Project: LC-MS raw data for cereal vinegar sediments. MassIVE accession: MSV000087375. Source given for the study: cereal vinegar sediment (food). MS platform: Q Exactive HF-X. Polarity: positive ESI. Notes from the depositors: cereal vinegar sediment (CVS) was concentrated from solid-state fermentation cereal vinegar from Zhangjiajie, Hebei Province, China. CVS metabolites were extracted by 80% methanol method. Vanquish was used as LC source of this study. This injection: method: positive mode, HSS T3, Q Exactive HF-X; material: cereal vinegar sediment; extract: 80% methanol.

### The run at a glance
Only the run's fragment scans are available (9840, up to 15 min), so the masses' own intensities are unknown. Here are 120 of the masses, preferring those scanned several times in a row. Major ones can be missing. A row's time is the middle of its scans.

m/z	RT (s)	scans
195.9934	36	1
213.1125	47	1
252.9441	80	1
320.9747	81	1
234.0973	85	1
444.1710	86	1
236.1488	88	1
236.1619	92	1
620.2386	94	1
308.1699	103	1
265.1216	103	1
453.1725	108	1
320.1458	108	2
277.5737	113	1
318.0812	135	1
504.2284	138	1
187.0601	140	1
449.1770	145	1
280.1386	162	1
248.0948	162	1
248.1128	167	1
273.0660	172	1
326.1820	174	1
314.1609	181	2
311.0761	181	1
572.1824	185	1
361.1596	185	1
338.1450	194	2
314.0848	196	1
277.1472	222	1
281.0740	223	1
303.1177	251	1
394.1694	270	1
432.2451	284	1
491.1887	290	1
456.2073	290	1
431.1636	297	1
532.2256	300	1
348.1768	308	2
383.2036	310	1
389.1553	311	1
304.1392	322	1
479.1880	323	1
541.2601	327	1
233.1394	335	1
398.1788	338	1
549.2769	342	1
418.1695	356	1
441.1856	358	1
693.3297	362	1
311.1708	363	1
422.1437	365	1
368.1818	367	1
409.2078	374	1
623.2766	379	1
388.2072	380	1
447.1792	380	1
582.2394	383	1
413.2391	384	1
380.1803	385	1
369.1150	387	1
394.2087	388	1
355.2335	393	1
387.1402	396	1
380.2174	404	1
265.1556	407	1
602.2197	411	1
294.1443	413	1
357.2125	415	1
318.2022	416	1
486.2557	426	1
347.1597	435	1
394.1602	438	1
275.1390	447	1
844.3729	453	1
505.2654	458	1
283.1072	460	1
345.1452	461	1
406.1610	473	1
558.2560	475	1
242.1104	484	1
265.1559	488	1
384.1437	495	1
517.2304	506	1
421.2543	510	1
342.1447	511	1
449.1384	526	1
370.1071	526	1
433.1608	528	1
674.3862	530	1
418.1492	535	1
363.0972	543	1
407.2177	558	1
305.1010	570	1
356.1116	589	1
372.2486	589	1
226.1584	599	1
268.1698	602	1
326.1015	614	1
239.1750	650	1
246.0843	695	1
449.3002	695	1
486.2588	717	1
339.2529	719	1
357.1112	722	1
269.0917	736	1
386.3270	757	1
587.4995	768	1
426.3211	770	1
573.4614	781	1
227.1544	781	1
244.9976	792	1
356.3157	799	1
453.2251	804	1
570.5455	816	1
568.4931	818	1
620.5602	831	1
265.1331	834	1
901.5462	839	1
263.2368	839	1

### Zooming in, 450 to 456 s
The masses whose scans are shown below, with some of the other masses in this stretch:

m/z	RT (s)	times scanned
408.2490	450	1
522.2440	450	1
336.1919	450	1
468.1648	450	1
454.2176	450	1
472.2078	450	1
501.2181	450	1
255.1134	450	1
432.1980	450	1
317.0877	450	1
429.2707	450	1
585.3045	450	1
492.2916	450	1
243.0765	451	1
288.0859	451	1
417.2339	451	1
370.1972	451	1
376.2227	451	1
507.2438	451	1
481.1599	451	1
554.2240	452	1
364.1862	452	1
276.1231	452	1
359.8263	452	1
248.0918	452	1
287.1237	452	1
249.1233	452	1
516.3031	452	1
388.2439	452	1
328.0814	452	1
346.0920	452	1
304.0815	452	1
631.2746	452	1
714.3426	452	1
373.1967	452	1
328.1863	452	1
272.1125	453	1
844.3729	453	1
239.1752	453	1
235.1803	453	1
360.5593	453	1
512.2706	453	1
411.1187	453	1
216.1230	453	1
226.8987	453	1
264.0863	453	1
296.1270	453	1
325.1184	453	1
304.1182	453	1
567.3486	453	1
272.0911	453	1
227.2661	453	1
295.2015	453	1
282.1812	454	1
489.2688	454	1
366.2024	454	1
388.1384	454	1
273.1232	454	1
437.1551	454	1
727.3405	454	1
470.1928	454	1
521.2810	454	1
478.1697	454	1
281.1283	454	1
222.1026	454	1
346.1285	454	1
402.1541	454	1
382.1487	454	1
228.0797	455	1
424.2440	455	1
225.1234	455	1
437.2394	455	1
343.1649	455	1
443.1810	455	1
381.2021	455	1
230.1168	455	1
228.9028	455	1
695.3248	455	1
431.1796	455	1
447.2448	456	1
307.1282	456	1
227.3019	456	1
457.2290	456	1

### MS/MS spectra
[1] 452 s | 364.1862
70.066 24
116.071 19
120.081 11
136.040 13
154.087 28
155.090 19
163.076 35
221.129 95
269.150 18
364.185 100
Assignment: By mass alone: 154.087 C8H12NO2+, 120.081 C8H10N+, 116.071 C5H10NO2+, 70.066 C4H8N+. Ranked ion formulas (unconfirmed): C18H26N3O5+ 0.86. If right, neutral C18H25N3O5, [M+H]+. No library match.

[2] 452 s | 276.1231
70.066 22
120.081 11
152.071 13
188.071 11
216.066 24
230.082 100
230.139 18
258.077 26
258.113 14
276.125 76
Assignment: Ion formula C15H18NO4+; adduct and structure open.

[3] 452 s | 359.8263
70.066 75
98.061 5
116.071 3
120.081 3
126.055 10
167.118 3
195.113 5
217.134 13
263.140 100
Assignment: By mass alone: 126.055 C6H8NO2+, 98.061 C5H8NO+, 70.066 C4H8N+. No confident formula. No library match.

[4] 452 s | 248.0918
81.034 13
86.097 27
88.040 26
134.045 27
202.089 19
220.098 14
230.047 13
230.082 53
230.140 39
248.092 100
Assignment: Precursor loses H2O to 230.082, CO to 220.098. Tentative composition C13H14NO4+.

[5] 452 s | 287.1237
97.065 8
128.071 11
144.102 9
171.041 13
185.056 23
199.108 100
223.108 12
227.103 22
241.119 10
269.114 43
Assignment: Ion C12H19N2O6+, likely [M+H]+ of C12H18N2O6; structure open.

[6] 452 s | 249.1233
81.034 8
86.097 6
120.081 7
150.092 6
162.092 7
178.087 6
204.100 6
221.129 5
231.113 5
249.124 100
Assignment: Ion formula C13H17N2O3+; adduct and structure open.

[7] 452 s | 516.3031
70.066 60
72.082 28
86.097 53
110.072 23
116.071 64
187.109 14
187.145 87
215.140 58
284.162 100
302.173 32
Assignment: Ion C23H42N5O8+, likely [M+H]+ of C23H41N5O8; structure open.

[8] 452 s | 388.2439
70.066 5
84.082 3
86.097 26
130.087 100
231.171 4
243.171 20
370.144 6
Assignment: Ion C18H34N3O6+, likely [M+H]+ of C18H33N3O6; structure open.

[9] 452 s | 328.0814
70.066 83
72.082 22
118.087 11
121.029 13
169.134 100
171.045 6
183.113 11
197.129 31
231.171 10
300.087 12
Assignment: Precursor loses CO to 300.087. By mass alone: 118.087 C5H12NO2+, 72.082 C4H10N+, 70.066 C4H8N+. No confident formula. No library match.

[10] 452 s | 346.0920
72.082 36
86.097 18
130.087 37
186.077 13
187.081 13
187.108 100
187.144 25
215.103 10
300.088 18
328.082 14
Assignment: Precursor loses H2O to 328.082, CH2O2 to 300.088. By mass alone: 130.087 C6H12NO2+, 86.097 C5H12N+, 72.082 C4H10N+. No confident formula. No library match.

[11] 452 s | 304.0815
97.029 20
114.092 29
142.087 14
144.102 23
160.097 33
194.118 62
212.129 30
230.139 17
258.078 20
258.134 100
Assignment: Precursor loses CH2O2 to 258.078. By mass alone: 160.097 C7H14NO3+, 144.102 C7H14NO2+, 142.087 C7H12NO2+, 114.092 C6H12NO+, 97.029 C5H5O2+. No confident formula. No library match.

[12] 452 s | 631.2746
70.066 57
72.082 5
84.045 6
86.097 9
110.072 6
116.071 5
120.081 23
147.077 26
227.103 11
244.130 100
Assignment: By mass alone: 147.077 C5H11N2O3+, 120.081 C8H10N+, 110.072 C5H8N3+, 86.097 C5H12N+, 70.066 C4H8N+. No confident formula. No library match.

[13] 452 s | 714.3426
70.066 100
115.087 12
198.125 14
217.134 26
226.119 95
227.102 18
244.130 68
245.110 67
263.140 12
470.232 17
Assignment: By mass alone: 115.087 C5H11N2O+, 70.066 C4H8N+. No confident formula. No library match.

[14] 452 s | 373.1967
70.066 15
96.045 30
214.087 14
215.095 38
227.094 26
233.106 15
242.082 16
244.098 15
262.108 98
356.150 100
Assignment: Ion C17H29N2O7+, likely [M+H]+ of C17H28N2O7; structure open. This scan alone may not settle the call.

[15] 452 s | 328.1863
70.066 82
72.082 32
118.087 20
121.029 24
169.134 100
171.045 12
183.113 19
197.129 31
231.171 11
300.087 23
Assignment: Ion C15H26N3O5+, likely [M+H]+ of C15H25N3O5; structure open.

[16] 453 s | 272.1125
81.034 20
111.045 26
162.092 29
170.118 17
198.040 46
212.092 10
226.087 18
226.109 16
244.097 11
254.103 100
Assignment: Ion C12H18NO6+, likely [M+H]+ of C12H17NO6; structure open.

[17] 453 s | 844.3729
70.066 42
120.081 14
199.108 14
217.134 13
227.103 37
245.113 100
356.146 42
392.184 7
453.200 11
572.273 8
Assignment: Tentative composition C39H54N7O14+.

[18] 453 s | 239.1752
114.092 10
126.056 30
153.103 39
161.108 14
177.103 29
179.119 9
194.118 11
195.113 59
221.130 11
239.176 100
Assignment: Precursor loses C2H7N to 194.118. By mass alone: 153.103 C8H13N2O+, 126.056 C6H8NO2+, 114.092 C6H12NO+. Ranked ion formulas (unconfirmed): C13H23N2O2+ 0.64. If right, neutral C13H22N2O2, [M+H]+. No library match.

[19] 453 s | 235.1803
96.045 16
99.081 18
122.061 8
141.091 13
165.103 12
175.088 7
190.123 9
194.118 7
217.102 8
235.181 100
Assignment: Precursor loses C2H7N to 190.123. By mass alone: 165.103 C9H13N2O+, 122.061 C7H8NO+, 99.081 C6H11O+, 96.045 C5H6NO+. No confident formula. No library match.

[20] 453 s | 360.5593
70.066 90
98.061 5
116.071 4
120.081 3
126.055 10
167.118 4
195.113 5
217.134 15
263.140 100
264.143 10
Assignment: By mass alone: 126.055 C6H8NO2+, 98.061 C5H8NO+, 70.066 C4H8N+. No confident formula. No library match.

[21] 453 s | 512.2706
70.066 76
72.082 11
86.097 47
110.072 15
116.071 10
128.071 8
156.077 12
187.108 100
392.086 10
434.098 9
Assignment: By mass alone: 156.077 C6H10N3O2+, 110.072 C5H8N3+, 86.097 C5H12N+, 72.082 C4H10N+, 70.066 C4H8N+. No confident formula. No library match.

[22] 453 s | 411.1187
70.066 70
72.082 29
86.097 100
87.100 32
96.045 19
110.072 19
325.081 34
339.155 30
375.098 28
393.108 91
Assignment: By mass alone: 110.072 C5H8N3+, 96.045 C5H6NO+, 86.097 C5H12N+, 72.082 C4H10N+, 70.066 C4H8N+. No confident formula. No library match.

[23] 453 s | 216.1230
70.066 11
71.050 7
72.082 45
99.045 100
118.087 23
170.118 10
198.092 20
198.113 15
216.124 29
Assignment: Ion formula C10H18NO4+; adduct and structure open.

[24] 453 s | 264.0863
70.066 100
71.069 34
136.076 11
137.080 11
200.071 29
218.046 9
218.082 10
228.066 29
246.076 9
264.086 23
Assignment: Precursor loses 2 H2O to 228.066, CH2O2 to 218.082, CH2O2 + H2O to 200.071. Ion C13H14NO5+, likely [M+H]+ of C13H13NO5; structure open.

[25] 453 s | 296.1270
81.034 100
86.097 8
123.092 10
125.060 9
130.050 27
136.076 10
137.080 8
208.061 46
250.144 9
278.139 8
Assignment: By mass alone: 136.076 C8H10NO+, 130.050 C5H8NO3+, 125.060 C7H9O2+, 123.092 C7H11N2+, 81.034 C5H5O+. No confident formula. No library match.

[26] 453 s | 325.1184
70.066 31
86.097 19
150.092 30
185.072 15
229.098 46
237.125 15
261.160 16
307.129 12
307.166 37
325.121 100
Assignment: By mass alone: 150.092 C9H12NO+, 86.097 C5H12N+, 70.066 C4H8N+. No confident formula. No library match.

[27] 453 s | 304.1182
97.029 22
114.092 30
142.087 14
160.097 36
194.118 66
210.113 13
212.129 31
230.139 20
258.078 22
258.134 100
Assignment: Precursor loses C2H6O to 258.078. Tentative composition C16H18NO5+.

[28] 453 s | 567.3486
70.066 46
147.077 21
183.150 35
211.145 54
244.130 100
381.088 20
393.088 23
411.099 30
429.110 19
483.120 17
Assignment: Ion C27H47N6O7+, likely [M+H]+ of C27H46N6O7; structure open.

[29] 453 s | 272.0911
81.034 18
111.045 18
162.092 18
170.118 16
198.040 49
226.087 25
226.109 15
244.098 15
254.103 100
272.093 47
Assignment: Precursor loses CO to 244.098, CH2O2 to 226.087. By mass alone: 162.092 C10H12NO+, 111.045 C6H7O2+, 81.034 C5H5O+. No confident formula. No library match.

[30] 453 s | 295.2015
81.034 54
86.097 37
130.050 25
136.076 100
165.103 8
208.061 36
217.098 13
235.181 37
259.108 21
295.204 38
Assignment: Precursor loses C2H4O2 to 235.181. By mass alone: 165.103 C9H13N2O+, 136.076 C8H10NO+, 130.050 C5H8NO3+, 86.097 C5H12N+, 81.034 C5H5O+. Ranked ion formulas (unconfirmed): C16H27N2O3+ 0.43. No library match.

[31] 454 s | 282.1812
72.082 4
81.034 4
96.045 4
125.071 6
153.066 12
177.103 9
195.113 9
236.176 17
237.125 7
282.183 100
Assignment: Ion C14H24N3O3+, likely [M+H]+ of C14H23N3O3; structure open.

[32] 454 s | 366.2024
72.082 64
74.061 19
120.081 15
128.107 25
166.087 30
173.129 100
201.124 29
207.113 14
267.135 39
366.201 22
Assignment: Ion C18H28N3O5+, likely [M+H]+ of C18H27N3O5; structure open.
Possible structures for C18H27N3O5 [M+H]+ (probability):
  0.26 Val-Thr-Phe, CC(C)C(N)C(=O)NC(C(=O)NC(Cc1ccccc1)C(=O)O)C(C)O
  0.08 Thr-Val-Phe, CC(C)C(NC(=O)C(N)C(C)O)C(=O)NC(Cc1ccccc1)C(=O)O
  0.66 not listed

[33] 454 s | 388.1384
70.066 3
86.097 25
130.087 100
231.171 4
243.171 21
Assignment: By mass alone: 130.087 C6H12NO2+, 86.097 C5H12N+. No confident formula. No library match.

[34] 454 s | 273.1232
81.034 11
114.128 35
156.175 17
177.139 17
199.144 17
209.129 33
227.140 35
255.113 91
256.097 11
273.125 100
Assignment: Precursor loses NH3 to 256.097. Ion formula C15H17N2O3+; adduct and structure open.

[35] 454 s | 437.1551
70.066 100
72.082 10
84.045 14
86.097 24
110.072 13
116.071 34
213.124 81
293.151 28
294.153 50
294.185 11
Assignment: By mass alone: 116.071 C5H10NO2+, 110.072 C5H8N3+, 86.097 C5H12N+, 84.045 C4H6NO+. No confident formula. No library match.

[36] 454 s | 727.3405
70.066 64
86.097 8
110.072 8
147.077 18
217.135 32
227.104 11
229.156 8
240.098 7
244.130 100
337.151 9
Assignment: By mass alone: 147.077 C5H11N2O3+, 110.072 C5H8N3+, 86.097 C5H12N+, 70.066 C4H8N+. No confident formula. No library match.

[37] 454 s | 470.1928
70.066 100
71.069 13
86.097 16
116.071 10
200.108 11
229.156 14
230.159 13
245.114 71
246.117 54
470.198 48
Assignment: By mass alone: 116.071 C5H10NO2+, 86.097 C5H12N+, 70.066 C4H8N+. No confident formula. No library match.

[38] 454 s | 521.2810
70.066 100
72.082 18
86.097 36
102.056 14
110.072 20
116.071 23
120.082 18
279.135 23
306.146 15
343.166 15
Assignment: By mass alone: 120.082 C8H10N+, 116.071 C5H10NO2+, 110.072 C5H8N3+, 86.097 C5H12N+, 70.066 C4H8N+. Ranked ion formulas (unconfirmed): C22H41N4O10+ 0.13. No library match.

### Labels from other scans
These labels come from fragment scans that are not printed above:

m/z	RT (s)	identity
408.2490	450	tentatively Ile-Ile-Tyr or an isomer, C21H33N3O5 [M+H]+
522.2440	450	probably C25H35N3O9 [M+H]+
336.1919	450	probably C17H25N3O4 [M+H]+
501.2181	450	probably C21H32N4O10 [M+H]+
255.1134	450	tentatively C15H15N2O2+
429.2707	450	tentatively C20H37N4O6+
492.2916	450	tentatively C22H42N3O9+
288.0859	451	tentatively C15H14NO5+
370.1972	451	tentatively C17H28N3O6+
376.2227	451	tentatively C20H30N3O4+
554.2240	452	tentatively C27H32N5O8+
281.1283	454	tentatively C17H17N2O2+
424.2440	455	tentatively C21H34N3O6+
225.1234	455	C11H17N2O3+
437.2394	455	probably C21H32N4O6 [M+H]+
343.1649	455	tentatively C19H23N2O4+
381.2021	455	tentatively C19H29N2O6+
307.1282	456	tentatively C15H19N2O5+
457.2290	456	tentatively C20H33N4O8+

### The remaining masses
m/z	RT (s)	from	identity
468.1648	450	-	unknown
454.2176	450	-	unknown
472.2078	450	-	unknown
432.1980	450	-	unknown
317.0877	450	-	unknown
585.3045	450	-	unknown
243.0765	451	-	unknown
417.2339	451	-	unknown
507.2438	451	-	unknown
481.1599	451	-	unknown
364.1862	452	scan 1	unknown
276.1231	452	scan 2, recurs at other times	C15H18NO4+ (perhaps background, or a peak's tail)
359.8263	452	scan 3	unknown
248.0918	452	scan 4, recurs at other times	tentatively C13H14NO4+ (perhaps background, or a peak's tail)
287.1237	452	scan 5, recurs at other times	probably C12H18N2O6 [M+H]+ (perhaps background, or a peak's tail)
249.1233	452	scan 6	C13H17N2O3+
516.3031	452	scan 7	probably C23H41N5O8 [M+H]+
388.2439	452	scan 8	probably C18H33N3O6 [M+H]+
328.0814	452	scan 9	unknown
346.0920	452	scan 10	unknown
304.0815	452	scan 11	unknown
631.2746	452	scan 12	unknown
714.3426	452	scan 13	unknown
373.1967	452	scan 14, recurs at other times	probably C17H28N2O7 [M+H]+ (perhaps background, or a peak's tail)
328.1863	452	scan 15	probably C15H25N3O5 [M+H]+
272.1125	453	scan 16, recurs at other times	probably C12H17NO6 [M+H]+ (perhaps background, or a peak's tail)
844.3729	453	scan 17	tentatively C39H54N7O14+
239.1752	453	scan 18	unknown
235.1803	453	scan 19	unknown
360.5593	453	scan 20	unknown
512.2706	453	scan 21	unknown
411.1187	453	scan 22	unknown
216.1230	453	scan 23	C10H18NO4+
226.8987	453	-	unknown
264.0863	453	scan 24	probably C13H13NO5 [M+H]+
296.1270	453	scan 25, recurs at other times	unknown (perhaps background, or a peak's tail)
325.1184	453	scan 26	unknown
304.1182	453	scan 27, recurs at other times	tentatively C16H18NO5+ (perhaps background, or a peak's tail)
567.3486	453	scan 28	probably C27H46N6O7 [M+H]+
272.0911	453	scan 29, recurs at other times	unknown (perhaps background, or a peak's tail)
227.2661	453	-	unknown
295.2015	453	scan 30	unknown
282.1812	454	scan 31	probably C14H23N3O3 [M+H]+
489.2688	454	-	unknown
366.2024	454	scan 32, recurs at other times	probably C18H27N3O5 [M+H]+ (perhaps background, or a peak's tail)
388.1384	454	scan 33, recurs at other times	unknown (perhaps background, or a peak's tail)
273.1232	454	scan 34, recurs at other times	probably C15H17N2O3+ (perhaps background, or a peak's tail)
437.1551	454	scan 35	unknown
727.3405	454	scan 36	unknown
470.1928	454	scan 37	unknown
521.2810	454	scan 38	unknown
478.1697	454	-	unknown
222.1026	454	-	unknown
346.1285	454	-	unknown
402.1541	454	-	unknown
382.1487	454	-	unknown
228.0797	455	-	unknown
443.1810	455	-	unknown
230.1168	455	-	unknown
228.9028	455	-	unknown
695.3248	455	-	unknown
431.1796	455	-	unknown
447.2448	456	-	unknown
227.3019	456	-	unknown